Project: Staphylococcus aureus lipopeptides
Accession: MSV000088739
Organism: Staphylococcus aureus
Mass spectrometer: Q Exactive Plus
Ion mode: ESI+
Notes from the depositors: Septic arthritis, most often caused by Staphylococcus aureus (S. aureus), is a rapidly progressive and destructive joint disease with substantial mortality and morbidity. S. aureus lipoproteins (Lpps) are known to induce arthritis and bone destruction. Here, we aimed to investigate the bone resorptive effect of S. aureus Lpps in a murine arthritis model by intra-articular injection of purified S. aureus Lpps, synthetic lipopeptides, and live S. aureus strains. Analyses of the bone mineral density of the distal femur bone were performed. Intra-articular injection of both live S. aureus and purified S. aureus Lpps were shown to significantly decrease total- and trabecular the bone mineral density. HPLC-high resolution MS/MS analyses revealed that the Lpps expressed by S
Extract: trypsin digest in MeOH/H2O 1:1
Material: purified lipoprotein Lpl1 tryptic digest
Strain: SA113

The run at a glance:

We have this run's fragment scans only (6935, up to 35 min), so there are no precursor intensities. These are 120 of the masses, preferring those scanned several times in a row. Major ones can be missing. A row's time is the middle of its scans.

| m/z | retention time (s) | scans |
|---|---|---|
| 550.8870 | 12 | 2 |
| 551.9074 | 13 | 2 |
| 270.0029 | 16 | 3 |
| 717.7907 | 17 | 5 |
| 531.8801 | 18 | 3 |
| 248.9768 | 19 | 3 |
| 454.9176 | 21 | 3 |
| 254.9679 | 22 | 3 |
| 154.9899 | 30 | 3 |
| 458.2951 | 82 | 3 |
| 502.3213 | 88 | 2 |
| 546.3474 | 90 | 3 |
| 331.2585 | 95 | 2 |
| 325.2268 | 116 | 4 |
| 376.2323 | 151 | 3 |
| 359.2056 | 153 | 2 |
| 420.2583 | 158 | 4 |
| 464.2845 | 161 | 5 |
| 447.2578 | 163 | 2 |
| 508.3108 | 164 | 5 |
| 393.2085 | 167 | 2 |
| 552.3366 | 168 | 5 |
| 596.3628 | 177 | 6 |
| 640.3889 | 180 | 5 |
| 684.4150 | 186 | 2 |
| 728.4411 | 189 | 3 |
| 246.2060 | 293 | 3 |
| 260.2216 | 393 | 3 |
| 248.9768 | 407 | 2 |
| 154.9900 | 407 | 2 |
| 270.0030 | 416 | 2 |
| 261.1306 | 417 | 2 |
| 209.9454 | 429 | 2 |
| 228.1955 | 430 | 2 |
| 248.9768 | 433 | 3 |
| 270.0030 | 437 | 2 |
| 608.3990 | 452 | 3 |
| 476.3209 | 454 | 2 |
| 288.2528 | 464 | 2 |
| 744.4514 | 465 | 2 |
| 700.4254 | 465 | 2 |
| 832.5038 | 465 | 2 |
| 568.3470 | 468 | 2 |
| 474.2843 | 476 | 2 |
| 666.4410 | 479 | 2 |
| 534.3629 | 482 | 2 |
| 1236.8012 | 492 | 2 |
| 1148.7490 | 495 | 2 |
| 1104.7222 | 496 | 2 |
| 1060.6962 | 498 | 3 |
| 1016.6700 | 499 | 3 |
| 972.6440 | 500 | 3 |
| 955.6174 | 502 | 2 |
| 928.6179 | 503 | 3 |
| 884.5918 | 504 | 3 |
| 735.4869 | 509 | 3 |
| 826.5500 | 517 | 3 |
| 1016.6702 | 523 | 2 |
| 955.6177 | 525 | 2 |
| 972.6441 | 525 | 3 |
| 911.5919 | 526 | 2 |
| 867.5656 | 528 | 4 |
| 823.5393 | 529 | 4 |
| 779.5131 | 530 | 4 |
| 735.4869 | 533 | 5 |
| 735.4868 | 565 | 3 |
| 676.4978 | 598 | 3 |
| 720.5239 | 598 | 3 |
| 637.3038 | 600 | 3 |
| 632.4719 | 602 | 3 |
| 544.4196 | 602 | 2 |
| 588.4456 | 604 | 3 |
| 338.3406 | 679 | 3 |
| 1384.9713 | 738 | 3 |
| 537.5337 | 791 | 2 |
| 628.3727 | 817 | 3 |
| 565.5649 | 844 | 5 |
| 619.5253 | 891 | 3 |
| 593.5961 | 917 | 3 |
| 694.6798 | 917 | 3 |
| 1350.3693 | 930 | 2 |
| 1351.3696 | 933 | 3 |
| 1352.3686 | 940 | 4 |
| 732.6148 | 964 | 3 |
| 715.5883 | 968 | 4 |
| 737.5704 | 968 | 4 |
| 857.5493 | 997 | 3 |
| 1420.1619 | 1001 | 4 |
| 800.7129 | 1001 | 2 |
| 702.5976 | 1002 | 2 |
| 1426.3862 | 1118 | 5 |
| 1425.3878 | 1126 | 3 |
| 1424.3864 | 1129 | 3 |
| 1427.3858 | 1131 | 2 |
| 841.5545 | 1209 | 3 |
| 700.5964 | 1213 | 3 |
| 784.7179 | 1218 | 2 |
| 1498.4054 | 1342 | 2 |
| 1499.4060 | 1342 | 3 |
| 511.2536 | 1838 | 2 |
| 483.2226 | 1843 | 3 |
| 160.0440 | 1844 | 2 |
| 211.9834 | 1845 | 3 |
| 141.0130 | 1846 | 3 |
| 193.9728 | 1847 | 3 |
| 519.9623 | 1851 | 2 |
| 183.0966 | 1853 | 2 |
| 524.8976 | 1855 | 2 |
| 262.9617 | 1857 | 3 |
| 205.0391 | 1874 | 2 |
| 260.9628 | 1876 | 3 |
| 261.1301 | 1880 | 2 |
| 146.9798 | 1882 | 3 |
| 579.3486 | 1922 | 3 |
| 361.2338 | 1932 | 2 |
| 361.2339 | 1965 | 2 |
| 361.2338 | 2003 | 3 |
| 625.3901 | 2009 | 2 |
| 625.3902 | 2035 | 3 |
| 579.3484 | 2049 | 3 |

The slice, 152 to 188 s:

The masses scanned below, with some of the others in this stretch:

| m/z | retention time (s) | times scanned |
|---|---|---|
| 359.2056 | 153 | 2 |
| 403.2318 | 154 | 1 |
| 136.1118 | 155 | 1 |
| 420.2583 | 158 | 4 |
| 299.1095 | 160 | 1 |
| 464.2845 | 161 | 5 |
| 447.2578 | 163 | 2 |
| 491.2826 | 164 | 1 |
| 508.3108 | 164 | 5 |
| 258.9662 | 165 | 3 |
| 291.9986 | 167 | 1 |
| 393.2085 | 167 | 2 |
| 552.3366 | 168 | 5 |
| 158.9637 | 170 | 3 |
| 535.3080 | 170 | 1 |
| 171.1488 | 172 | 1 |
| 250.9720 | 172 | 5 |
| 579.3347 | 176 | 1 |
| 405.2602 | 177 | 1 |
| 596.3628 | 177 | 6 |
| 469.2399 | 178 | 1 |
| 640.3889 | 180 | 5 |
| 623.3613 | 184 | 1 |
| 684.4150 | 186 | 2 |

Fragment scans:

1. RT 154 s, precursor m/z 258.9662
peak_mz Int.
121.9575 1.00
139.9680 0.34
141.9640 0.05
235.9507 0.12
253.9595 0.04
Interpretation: Likely inorganic or metal-containing ion.

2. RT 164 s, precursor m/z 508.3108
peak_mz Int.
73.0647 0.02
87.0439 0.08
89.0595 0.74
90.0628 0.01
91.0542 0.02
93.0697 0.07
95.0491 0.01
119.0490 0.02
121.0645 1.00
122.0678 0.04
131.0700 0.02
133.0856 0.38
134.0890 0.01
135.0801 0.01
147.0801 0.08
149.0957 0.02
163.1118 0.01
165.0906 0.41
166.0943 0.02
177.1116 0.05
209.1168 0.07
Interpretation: Likely OCCOCCOCCOCCOCCOCCOCCOCCOCCOc1ccccc1 (C24H42O10, [M+NH4]+). Likely class: Phenol ethers.
Peaks: 209.1168 C12H17O3+ (*CCOCCOCCOc1ccccc1); 177.1116 C8H17O4+ (*CCOCCOCCOCCO); 165.0906 C10H13O2+ (*CCOCCOc1ccccc1); 147.0801 C10H11O+; 133.0856 C6H13O3+ (*CCOCCOCCO); 121.0645 C8H9O+ (*CCOc1ccccc1); 93.0697 C7H9+; 89.0595 C4H9O2+ (*CCOCCO); 87.0439 C4H7O2+
Ranked candidates for C24H42O10 [M+NH4]+: OCCOCCOCCOCCOCCOCCOCCOCCOCCOc1ccccc1, p=0.76; other, p=0.24

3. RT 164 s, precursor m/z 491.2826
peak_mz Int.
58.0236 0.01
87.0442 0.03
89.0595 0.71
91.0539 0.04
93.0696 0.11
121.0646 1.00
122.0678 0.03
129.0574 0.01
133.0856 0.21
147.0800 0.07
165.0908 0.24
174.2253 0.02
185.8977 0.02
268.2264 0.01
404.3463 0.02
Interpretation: Elutes with scan 2, and together they fit one molecule, C24H42O10, as [M+NH4]+ there and [M+H]+ here. Likely OCCOCCOCCOCCOCCOCCOCCOCCOCCOc1ccccc1 (C24H42O10, [M+H]+).
Peaks: 165.0908 C10H13O2+ (*CCOCCOc1ccccc1); 147.0800 C10H11O+; 133.0856 C6H13O3+ (*CCOCCOCCO); 121.0646 C8H9O+ (*CCOc1ccccc1); 93.0696 C7H9+; 89.0595 C4H9O2+ (*CCOCCO)
Ranked candidates for C24H42O10 [M+H]+: OCCOCCOCCOCCOCCOCCOCCOCCOCCOc1ccccc1, p=0.74; other, p=0.26

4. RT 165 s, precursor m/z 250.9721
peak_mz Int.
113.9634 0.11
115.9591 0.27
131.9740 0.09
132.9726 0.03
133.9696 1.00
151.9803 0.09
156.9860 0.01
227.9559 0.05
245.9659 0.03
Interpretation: Likely inorganic or metal-containing ion.

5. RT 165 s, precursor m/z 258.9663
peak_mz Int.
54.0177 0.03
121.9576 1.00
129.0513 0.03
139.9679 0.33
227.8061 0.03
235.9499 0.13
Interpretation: Likely inorganic or metal-containing ion.

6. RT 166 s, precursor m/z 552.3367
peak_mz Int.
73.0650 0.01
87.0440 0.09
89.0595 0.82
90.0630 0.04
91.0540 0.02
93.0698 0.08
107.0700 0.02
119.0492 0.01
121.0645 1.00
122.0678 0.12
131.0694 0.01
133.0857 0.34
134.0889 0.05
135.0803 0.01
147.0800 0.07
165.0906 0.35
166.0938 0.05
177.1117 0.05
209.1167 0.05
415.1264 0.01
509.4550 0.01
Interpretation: Likely OCCOCCOCCOCCOCCOCCOCCOCCOCCOCCOc1ccccc1 (C26H46O11, [M+NH4]+). Likely class: Phenol ethers.
Peaks: 209.1167 C12H17O3+ (*CCOCCOCCOc1ccccc1); 177.1117 C8H17O4+ (*CCOCCOCCOCCO); 165.0906 C10H13O2+ (*CCOCCOc1ccccc1); 147.0800 C10H11O+; 133.0857 C6H13O3+ (*CCOCCOCCO); 121.0645 C8H9O+ (*CCOc1ccccc1); 93.0698 C7H9+; 89.0595 C4H9O2+ (*CCOCCO); 87.0440 C4H7O2+
Ranked candidates for C26H46O11 [M+NH4]+: OCCOCCOCCOCCOCCOCCOCCOCCOCCOCCOc1ccccc1, p=0.73; other, p=0.27

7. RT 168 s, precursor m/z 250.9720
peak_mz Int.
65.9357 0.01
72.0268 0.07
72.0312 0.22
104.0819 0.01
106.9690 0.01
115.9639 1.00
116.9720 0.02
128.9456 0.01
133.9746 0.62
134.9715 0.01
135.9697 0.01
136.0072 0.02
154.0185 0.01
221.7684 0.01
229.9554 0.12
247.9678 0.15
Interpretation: Likely inorganic or metal-containing ion.

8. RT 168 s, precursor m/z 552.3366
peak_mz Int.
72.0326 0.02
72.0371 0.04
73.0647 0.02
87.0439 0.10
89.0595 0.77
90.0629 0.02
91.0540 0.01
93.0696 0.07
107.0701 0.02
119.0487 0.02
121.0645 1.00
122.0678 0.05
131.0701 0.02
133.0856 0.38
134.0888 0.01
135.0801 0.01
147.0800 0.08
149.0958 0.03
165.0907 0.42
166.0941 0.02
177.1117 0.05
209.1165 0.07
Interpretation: Likely OCCOCCOCCOCCOCCOCCOCCOCCOCCOCCOc1ccccc1 (C26H46O11, [M+NH4]+). Likely class: Phenol ethers.
Peaks: 209.1165 C12H17O3+ (*CCOCCOCCOc1ccccc1); 177.1117 C8H17O4+ (*CCOCCOCCOCCO); 165.0907 C10H13O2+ (*CCOCCOc1ccccc1); 147.0800 C10H11O+; 133.0856 C6H13O3+ (*CCOCCOCCO); 121.0645 C8H9O+ (*CCOc1ccccc1); 93.0696 C7H9+; 89.0595 C4H9O2+ (*CCOCCO); 87.0439 C4H7O2+
Ranked candidates for C26H46O11 [M+NH4]+: OCCOCCOCCOCCOCCOCCOCCOCCOCCOCCOc1ccccc1, p=0.74; other, p=0.26

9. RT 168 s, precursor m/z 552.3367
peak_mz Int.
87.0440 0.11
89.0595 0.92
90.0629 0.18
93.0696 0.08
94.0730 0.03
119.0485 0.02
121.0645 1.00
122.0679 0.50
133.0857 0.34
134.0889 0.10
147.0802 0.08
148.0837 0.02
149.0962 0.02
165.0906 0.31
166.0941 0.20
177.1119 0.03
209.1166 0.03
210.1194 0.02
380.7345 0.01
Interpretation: [M+NH4]+ of C26H46O11; a weak lead is OCCOCCOCCOCCOCCOCCOCCOCCOCCOCCOc1ccccc1 or something close to it. Likely class: Phenol ethers.
Peaks: 165.0906 C10H13O2+; 147.0802 C10H11O+; 133.0857 C6H13O3+; 121.0645 C8H9O+; 93.0696 C7H9+; 89.0595 C4H9O2+; 87.0440 C4H7O2+
Ranked candidates for C26H46O11 [M+NH4]+: OCCOCCOCCOCCOCCOCCOCCOCCOCCOCCOc1ccccc1, p=0.42; other, p=0.58

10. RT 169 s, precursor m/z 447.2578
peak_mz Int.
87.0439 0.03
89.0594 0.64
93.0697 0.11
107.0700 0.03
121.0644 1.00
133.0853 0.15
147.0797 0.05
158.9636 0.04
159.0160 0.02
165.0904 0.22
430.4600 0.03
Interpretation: Tentatively OCCOCCOCCOCCOCCOCCOCCOCCOc1ccccc1 (C22H38O9, [M+H]+). Likely class: Phenol ethers.
Peaks: 165.0904 C10H13O2+; 147.0797 C10H11O+; 133.0853 C6H13O3+; 121.0644 C8H9O+; 93.0697 C7H9+; 89.0594 C4H9O2+
Ranked candidates for C22H38O9 [M+H]+: OCCOCCOCCOCCOCCOCCOCCOCCOc1ccccc1, p=0.63; other, p=0.37

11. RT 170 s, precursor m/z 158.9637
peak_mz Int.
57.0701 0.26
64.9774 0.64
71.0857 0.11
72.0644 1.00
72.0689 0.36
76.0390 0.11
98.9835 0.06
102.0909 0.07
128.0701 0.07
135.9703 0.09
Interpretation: Unassigned.

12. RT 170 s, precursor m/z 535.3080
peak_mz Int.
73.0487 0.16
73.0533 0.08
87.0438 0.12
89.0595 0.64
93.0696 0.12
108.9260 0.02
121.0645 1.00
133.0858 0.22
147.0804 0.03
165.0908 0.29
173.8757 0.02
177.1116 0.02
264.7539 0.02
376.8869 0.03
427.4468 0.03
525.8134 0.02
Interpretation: Appears at about the same time as scan 6, and the two masses fit one molecule, C26H46O11, as [M+NH4]+ there and [M+H]+ here. Likely OCCOCCOCCOCCOCCOCCOCCOCCOCCOCCOc1ccccc1 (C26H46O11, [M+H]+). Likely class: Phenol ethers.
Peaks: 165.0908 C10H13O2+ (*CCOCCOc1ccccc1); 133.0858 C6H13O3+ (*CCOCCOCCO); 121.0645 C8H9O+ (*CCOc1ccccc1); 93.0696 C7H9+; 89.0595 C4H9O2+ (*CCOCCO); 87.0438 C4H7O2+
Ranked candidates for C26H46O11 [M+H]+: OCCOCCOCCOCCOCCOCCOCCOCCOCCOCCOc1ccccc1, p=0.71; other, p=0.29

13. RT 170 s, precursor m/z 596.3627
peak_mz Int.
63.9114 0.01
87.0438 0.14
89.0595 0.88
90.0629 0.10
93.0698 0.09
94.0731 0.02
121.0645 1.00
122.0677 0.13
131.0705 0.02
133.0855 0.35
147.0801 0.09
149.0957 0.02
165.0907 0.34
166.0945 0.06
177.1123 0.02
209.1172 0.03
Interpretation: Likely OCCOCCOCCOCCOCCOCCOCCOCCOCCOCCOCCOc1ccccc1 (C28H50O12, [M+NH4]+). Likely class: Phenol ethers.
Peaks: 165.0907 C10H13O2+ (*CCOCCOc1ccccc1); 147.0801 C10H11O+; 133.0855 C6H13O3+ (*CCOCCOCCO); 121.0645 C8H9O+ (*CCOc1ccccc1); 93.0698 C7H9+; 89.0595 C4H9O2+ (*CCOCCO); 87.0438 C4H7O2+
Ranked candidates for C28H50O12 [M+NH4]+: OCCOCCOCCOCCOCCOCCOCCOCCOCCOCCOCCOc1ccccc1, p=0.76; other, p=0.24

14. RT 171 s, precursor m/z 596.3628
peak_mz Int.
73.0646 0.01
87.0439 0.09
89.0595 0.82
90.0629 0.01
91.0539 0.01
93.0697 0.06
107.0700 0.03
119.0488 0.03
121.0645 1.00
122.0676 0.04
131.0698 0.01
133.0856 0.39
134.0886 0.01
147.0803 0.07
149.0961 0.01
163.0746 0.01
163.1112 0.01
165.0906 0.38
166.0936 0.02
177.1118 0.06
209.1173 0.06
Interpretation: Likely OCCOCCOCCOCCOCCOCCOCCOCCOCCOCCOCCOc1ccccc1 (C28H50O12, [M+NH4]+).
Peaks: 209.1173 C12H17O3+ (*CCOCCOCCOc1ccccc1); 177.1118 C8H17O4+ (*CCOCCOCCOCCO); 165.0906 C10H13O2+ (*CCOCCOc1ccccc1); 147.0803 C10H11O+; 133.0856 C6H13O3+ (*CCOCCOCCO); 121.0645 C8H9O+ (*CCOc1ccccc1); 93.0697 C7H9+; 89.0595 C4H9O2+ (*CCOCCO); 87.0439 C4H7O2+
Ranked candidates for C28H50O12 [M+NH4]+: OCCOCCOCCOCCOCCOCCOCCOCCOCCOCCOCCOc1ccccc1, p=0.77; other, p=0.23

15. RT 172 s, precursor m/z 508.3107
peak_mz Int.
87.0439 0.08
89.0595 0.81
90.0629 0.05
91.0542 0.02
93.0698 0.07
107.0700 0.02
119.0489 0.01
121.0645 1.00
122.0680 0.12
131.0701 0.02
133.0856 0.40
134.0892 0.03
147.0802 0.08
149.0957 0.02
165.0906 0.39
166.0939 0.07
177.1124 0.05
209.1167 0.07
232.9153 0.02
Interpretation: Likely OCCOCCOCCOCCOCCOCCOCCOCCOCCOc1ccccc1 (C24H42O10, [M+NH4]+). Likely class: Phenol ethers.
Peaks: 209.1167 C12H17O3+ (*CCOCCOCCOc1ccccc1); 177.1124 C8H17O4+ (*CCOCCOCCOCCO); 165.0906 C10H13O2+ (*CCOCCOc1ccccc1); 147.0802 C10H11O+; 133.0856 C6H13O3+ (*CCOCCOCCO); 121.0645 C8H9O+ (*CCOc1ccccc1); 93.0698 C7H9+; 89.0595 C4H9O2+ (*CCOCCO); 87.0439 C4H7O2+
Ranked candidates for C24H42O10 [M+NH4]+: OCCOCCOCCOCCOCCOCCOCCOCCOCCOc1ccccc1, p=0.76; other, p=0.24

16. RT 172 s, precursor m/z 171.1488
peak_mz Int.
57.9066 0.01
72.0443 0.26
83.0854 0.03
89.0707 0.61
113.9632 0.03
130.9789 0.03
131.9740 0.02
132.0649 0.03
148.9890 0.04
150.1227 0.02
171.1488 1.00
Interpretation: Ion C9H19N2O+, likely [M+H]+ of C9H18N2O; structure open.
Peaks: 171.1488 C9H19N2O+ (precursor); 89.0707 C3H9N2O+; 83.0854 C6H11+; 72.0443 C3H6NO+
Ranked candidates for C9H18N2O [M+H]+: 3-Cyclohexyl-1,1-dimethylurea, CN(C)C(=O)NC1CCCCC1, p=0.16; other, p=0.84

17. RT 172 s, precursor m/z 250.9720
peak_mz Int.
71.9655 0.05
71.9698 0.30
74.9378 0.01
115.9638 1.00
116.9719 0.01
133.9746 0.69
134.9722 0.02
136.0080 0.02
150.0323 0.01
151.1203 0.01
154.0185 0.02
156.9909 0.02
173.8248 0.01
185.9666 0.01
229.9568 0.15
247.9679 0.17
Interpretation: Likely inorganic or metal-containing ion.

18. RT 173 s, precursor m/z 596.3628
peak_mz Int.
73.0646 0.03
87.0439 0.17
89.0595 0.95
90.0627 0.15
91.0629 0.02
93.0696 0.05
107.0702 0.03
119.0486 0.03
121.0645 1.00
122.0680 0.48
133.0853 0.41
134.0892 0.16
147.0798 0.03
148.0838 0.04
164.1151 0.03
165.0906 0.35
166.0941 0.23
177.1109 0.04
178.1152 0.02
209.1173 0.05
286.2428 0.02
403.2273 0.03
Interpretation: Likely OCCOCCOCCOCCOCCOCCOCCOCCOCCOCCOCCOc1ccccc1 (C28H50O12, [M+NH4]+). Likely class: Phenol ethers.
Peaks: 209.1173 C12H17O3+ (*CCOCCOCCOc1ccccc1); 177.1109 C8H17O4+ (*CCOCCOCCOCCO); 165.0906 C10H13O2+ (*CCOCCOc1ccccc1); 133.0853 C6H13O3+ (*CCOCCOCCO); 121.0645 C8H9O+ (*CCOc1ccccc1); 93.0696 C7H9+; 89.0595 C4H9O2+ (*CCOCCO); 87.0439 C4H7O2+
Ranked candidates for C28H50O12 [M+NH4]+: OCCOCCOCCOCCOCCOCCOCCOCCOCCOCCOCCOc1ccccc1, p=0.74; other, p=0.26

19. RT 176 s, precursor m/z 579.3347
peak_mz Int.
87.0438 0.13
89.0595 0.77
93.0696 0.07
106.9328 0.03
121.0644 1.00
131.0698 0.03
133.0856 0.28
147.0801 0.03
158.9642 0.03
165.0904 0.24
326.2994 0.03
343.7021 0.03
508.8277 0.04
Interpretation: Elutes with scan 13, and together they fit one molecule, C28H50O12, as [M+NH4]+ there and [M+H]+ here. Tentatively OCCOCCOCCOCCOCCOCCOCCOCCOCCOCCOCCOc1ccccc1 (C28H50O12, [M+H]+). Likely class: Phenol ethers.
Peaks: 165.0904 C10H13O2+; 133.0856 C6H13O3+; 121.0644 C8H9O+; 93.0696 C7H9+; 89.0595 C4H9O2+; 87.0438 C4H7O2+
Ranked candidates for C28H50O12 [M+H]+: OCCOCCOCCOCCOCCOCCOCCOCCOCCOCCOCCOc1ccccc1, p=0.68; other, p=0.32

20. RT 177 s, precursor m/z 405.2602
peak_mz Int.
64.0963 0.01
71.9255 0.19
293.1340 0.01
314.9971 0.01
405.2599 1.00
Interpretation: Tentative composition C22H38NaO5+.

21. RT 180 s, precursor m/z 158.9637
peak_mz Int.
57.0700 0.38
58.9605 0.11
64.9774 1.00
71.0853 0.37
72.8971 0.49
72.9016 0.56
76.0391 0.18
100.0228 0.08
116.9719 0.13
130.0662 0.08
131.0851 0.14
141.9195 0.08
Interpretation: Unknown.

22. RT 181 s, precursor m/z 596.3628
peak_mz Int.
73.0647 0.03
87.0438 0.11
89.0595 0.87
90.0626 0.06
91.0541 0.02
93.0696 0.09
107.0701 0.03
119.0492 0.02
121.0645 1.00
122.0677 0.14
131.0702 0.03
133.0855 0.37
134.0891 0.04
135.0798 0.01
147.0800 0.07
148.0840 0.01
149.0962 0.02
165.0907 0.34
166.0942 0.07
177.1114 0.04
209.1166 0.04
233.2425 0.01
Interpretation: Likely OCCOCCOCCOCCOCCOCCOCCOCCOCCOCCOCCOc1ccccc1 (C28H50O12, [M+NH4]+). Likely class: Phenol ethers.
Peaks: 209.1166 C12H17O3+ (*CCOCCOCCOc1ccccc1); 165.0907 C10H13O2+ (*CCOCCOc1ccccc1); 147.0800 C10H11O+; 133.0855 C6H13O3+ (*CCOCCOCCO); 121.0645 C8H9O+ (*CCOc1ccccc1); 93.0696 C7H9+; 89.0595 C4H9O2+ (*CCOCCO); 87.0438 C4H7O2+
Ranked candidates for C28H50O12 [M+NH4]+: OCCOCCOCCOCCOCCOCCOCCOCCOCCOCCOCCOc1ccccc1, p=0.76; other, p=0.24

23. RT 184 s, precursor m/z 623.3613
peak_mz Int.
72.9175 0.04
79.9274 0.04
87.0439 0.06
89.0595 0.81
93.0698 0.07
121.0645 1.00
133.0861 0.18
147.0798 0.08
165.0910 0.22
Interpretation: Likely OCCOCCOCCOCCOCCOCCOCCOCCOCCOCCOCCOCCOc1ccccc1 (C30H54O13, [M+H]+). Likely class: Phenol ethers.
Peaks: 165.0910 C10H13O2+ (*CCOCCOc1ccccc1); 147.0798 C10H11O+; 133.0861 C6H13O3+ (*CCOCCOCCO); 121.0645 C8H9O+ (*CCOc1ccccc1); 93.0698 C7H9+; 89.0595 C4H9O2+ (*CCOCCO); 87.0439 C4H7O2+
Ranked candidates for C30H54O13 [M+H]+: OCCOCCOCCOCCOCCOCCOCCOCCOCCOCCOCCOCCOc1ccccc1, p=0.72; other, p=0.28

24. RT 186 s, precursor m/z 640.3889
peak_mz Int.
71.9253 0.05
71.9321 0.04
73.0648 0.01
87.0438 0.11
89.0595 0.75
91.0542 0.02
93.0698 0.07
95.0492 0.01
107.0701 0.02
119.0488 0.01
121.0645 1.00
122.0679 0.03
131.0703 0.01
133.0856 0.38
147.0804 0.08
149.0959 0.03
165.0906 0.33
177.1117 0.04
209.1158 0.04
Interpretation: Comes out with scan 23, and the two masses fit one molecule, C30H54O13, as [M+H]+ there and [M+NH4]+ here. Likely OCCOCCOCCOCCOCCOCCOCCOCCOCCOCCOCCOCCOc1ccccc1 (C30H54O13, [M+NH4]+).
Peaks: 209.1158 C12H17O3+ (*CCOCCOCCOc1ccccc1); 177.1117 C8H17O4+ (*CCOCCOCCOCCO); 165.0906 C10H13O2+ (*CCOCCOc1ccccc1); 147.0804 C10H11O+; 133.0856 C6H13O3+ (*CCOCCOCCO); 121.0645 C8H9O+ (*CCOc1ccccc1); 93.0698 C7H9+; 89.0595 C4H9O2+ (*CCOCCO); 87.0438 C4H7O2+
Ranked candidates for C30H54O13 [M+NH4]+: OCCOCCOCCOCCOCCOCCOCCOCCOCCOCCOCCOCCOc1ccccc1, p=0.75; other, p=0.25

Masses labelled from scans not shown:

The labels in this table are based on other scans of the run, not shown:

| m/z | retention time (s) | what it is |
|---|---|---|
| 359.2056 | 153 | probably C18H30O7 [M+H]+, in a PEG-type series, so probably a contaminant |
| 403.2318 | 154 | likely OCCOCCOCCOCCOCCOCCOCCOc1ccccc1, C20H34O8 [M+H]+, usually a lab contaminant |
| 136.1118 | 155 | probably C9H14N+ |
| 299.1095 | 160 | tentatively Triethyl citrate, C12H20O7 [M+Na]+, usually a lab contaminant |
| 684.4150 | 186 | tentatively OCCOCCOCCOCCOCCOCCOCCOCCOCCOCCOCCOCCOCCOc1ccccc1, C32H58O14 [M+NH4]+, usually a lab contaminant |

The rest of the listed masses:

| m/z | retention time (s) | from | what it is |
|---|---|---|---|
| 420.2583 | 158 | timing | probably [M+NH4]+ of the molecule that gives 403.2318 (likely OCCOCCOCCOCCOCCOCCOCCOc1ccccc1), usually a lab contaminant |
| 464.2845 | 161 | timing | probably [M+NH4]+ of the molecule that gives 447.2578 (tentatively OCCOCCOCCOCCOCCOCCOCCOCCOc1ccccc1), usually a lab contaminant |
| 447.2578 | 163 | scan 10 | tentatively OCCOCCOCCOCCOCCOCCOCCOCCOc1ccccc1, C22H38O9 [M+H]+, usually a lab contaminant |
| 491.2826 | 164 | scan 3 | likely OCCOCCOCCOCCOCCOCCOCCOCCOCCOc1ccccc1, C24H42O10 [M+H]+, usually a lab contaminant |
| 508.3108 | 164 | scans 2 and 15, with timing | probably [M+NH4]+ of the molecule that gives 491.2826 (likely OCCOCCOCCOCCOCCOCCOCCOCCOCCOc1ccccc1), usually a lab contaminant |
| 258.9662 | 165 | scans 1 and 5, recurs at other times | probably an inorganic or metal-containing ion (perhaps background, or a peak's tail) |
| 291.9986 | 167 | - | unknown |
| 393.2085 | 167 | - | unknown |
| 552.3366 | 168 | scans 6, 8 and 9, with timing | probably [M+NH4]+ of the molecule that gives 535.3080 (likely OCCOCCOCCOCCOCCOCCOCCOCCOCCOCCOc1ccccc1), usually a lab contaminant |
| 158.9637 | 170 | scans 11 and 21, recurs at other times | unknown (perhaps background, or a peak's tail) |
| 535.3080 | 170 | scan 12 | likely OCCOCCOCCOCCOCCOCCOCCOCCOCCOCCOc1ccccc1, C26H46O11 [M+H]+, usually a lab contaminant |
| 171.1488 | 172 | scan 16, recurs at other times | probably C9H18N2O [M+H]+ (perhaps background, or a peak's tail) |
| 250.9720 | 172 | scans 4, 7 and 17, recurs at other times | probably an inorganic or metal-containing ion (perhaps background, or a peak's tail) |
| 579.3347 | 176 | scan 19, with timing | probably [M+H]+ of the molecule that gives 596.3628 (likely OCCOCCOCCOCCOCCOCCOCCOCCOCCOCCOCCOc1ccccc1), usually a lab contaminant |
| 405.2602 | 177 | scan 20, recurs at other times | tentatively C22H38NaO5+ (perhaps background, or a peak's tail) |
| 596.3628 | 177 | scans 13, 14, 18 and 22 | likely OCCOCCOCCOCCOCCOCCOCCOCCOCCOCCOCCOc1ccccc1, C28H50O12 [M+NH4]+, usually a lab contaminant |
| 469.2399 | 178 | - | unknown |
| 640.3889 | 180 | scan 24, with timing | probably [M+NH4]+ of the molecule that gives 623.3613 (C30H54O13), usually a lab contaminant |
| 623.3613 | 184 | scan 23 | likely OCCOCCOCCOCCOCCOCCOCCOCCOCCOCCOCCOCCOc1ccccc1, C30H54O13 [M+H]+, usually a lab contaminant |

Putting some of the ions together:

- At 154 s, 2 masses probably come from one molecule, likely OCCOCCOCCOCCOCCOCCOCCOc1ccccc1 (C20H34O8), usually a lab contaminant: 403.2318 [M+H]+ and 420.2583 [M+NH4]+.
- At 163 s, 2 masses probably come from one molecule, tentatively OCCOCCOCCOCCOCCOCCOCCOCCOc1ccccc1 (C22H38O9), usually a lab contaminant: 447.2578 [M+H]+ and 464.2845 [M+NH4]+.
- At 164 s, 2 masses probably come from one molecule, likely OCCOCCOCCOCCOCCOCCOCCOCCOCCOc1ccccc1 (C24H42O10), usually a lab contaminant: 491.2826 [M+H]+ and 508.3108 [M+NH4]+.
- At 170 s, 2 masses probably come from one molecule, likely OCCOCCOCCOCCOCCOCCOCCOCCOCCOCCOc1ccccc1 (C26H46O11), usually a lab contaminant: 535.3080 [M+H]+ and 552.3366 [M+NH4]+.
- At 177 s, 2 masses probably come from one molecule, likely OCCOCCOCCOCCOCCOCCOCCOCCOCCOCCOCCOc1ccccc1 (C28H50O12), usually a lab contaminant: 596.3628 [M+NH4]+ and 579.3347 [M+H]+.
- At 184 s, 2 masses probably come from one molecule, likely OCCOCCOCCOCCOCCOCCOCCOCCOCCOCCOCCOCCOc1ccccc1 (C30H54O13), usually a lab contaminant: 623.3613 [M+H]+ and 640.3889 [M+NH4]+.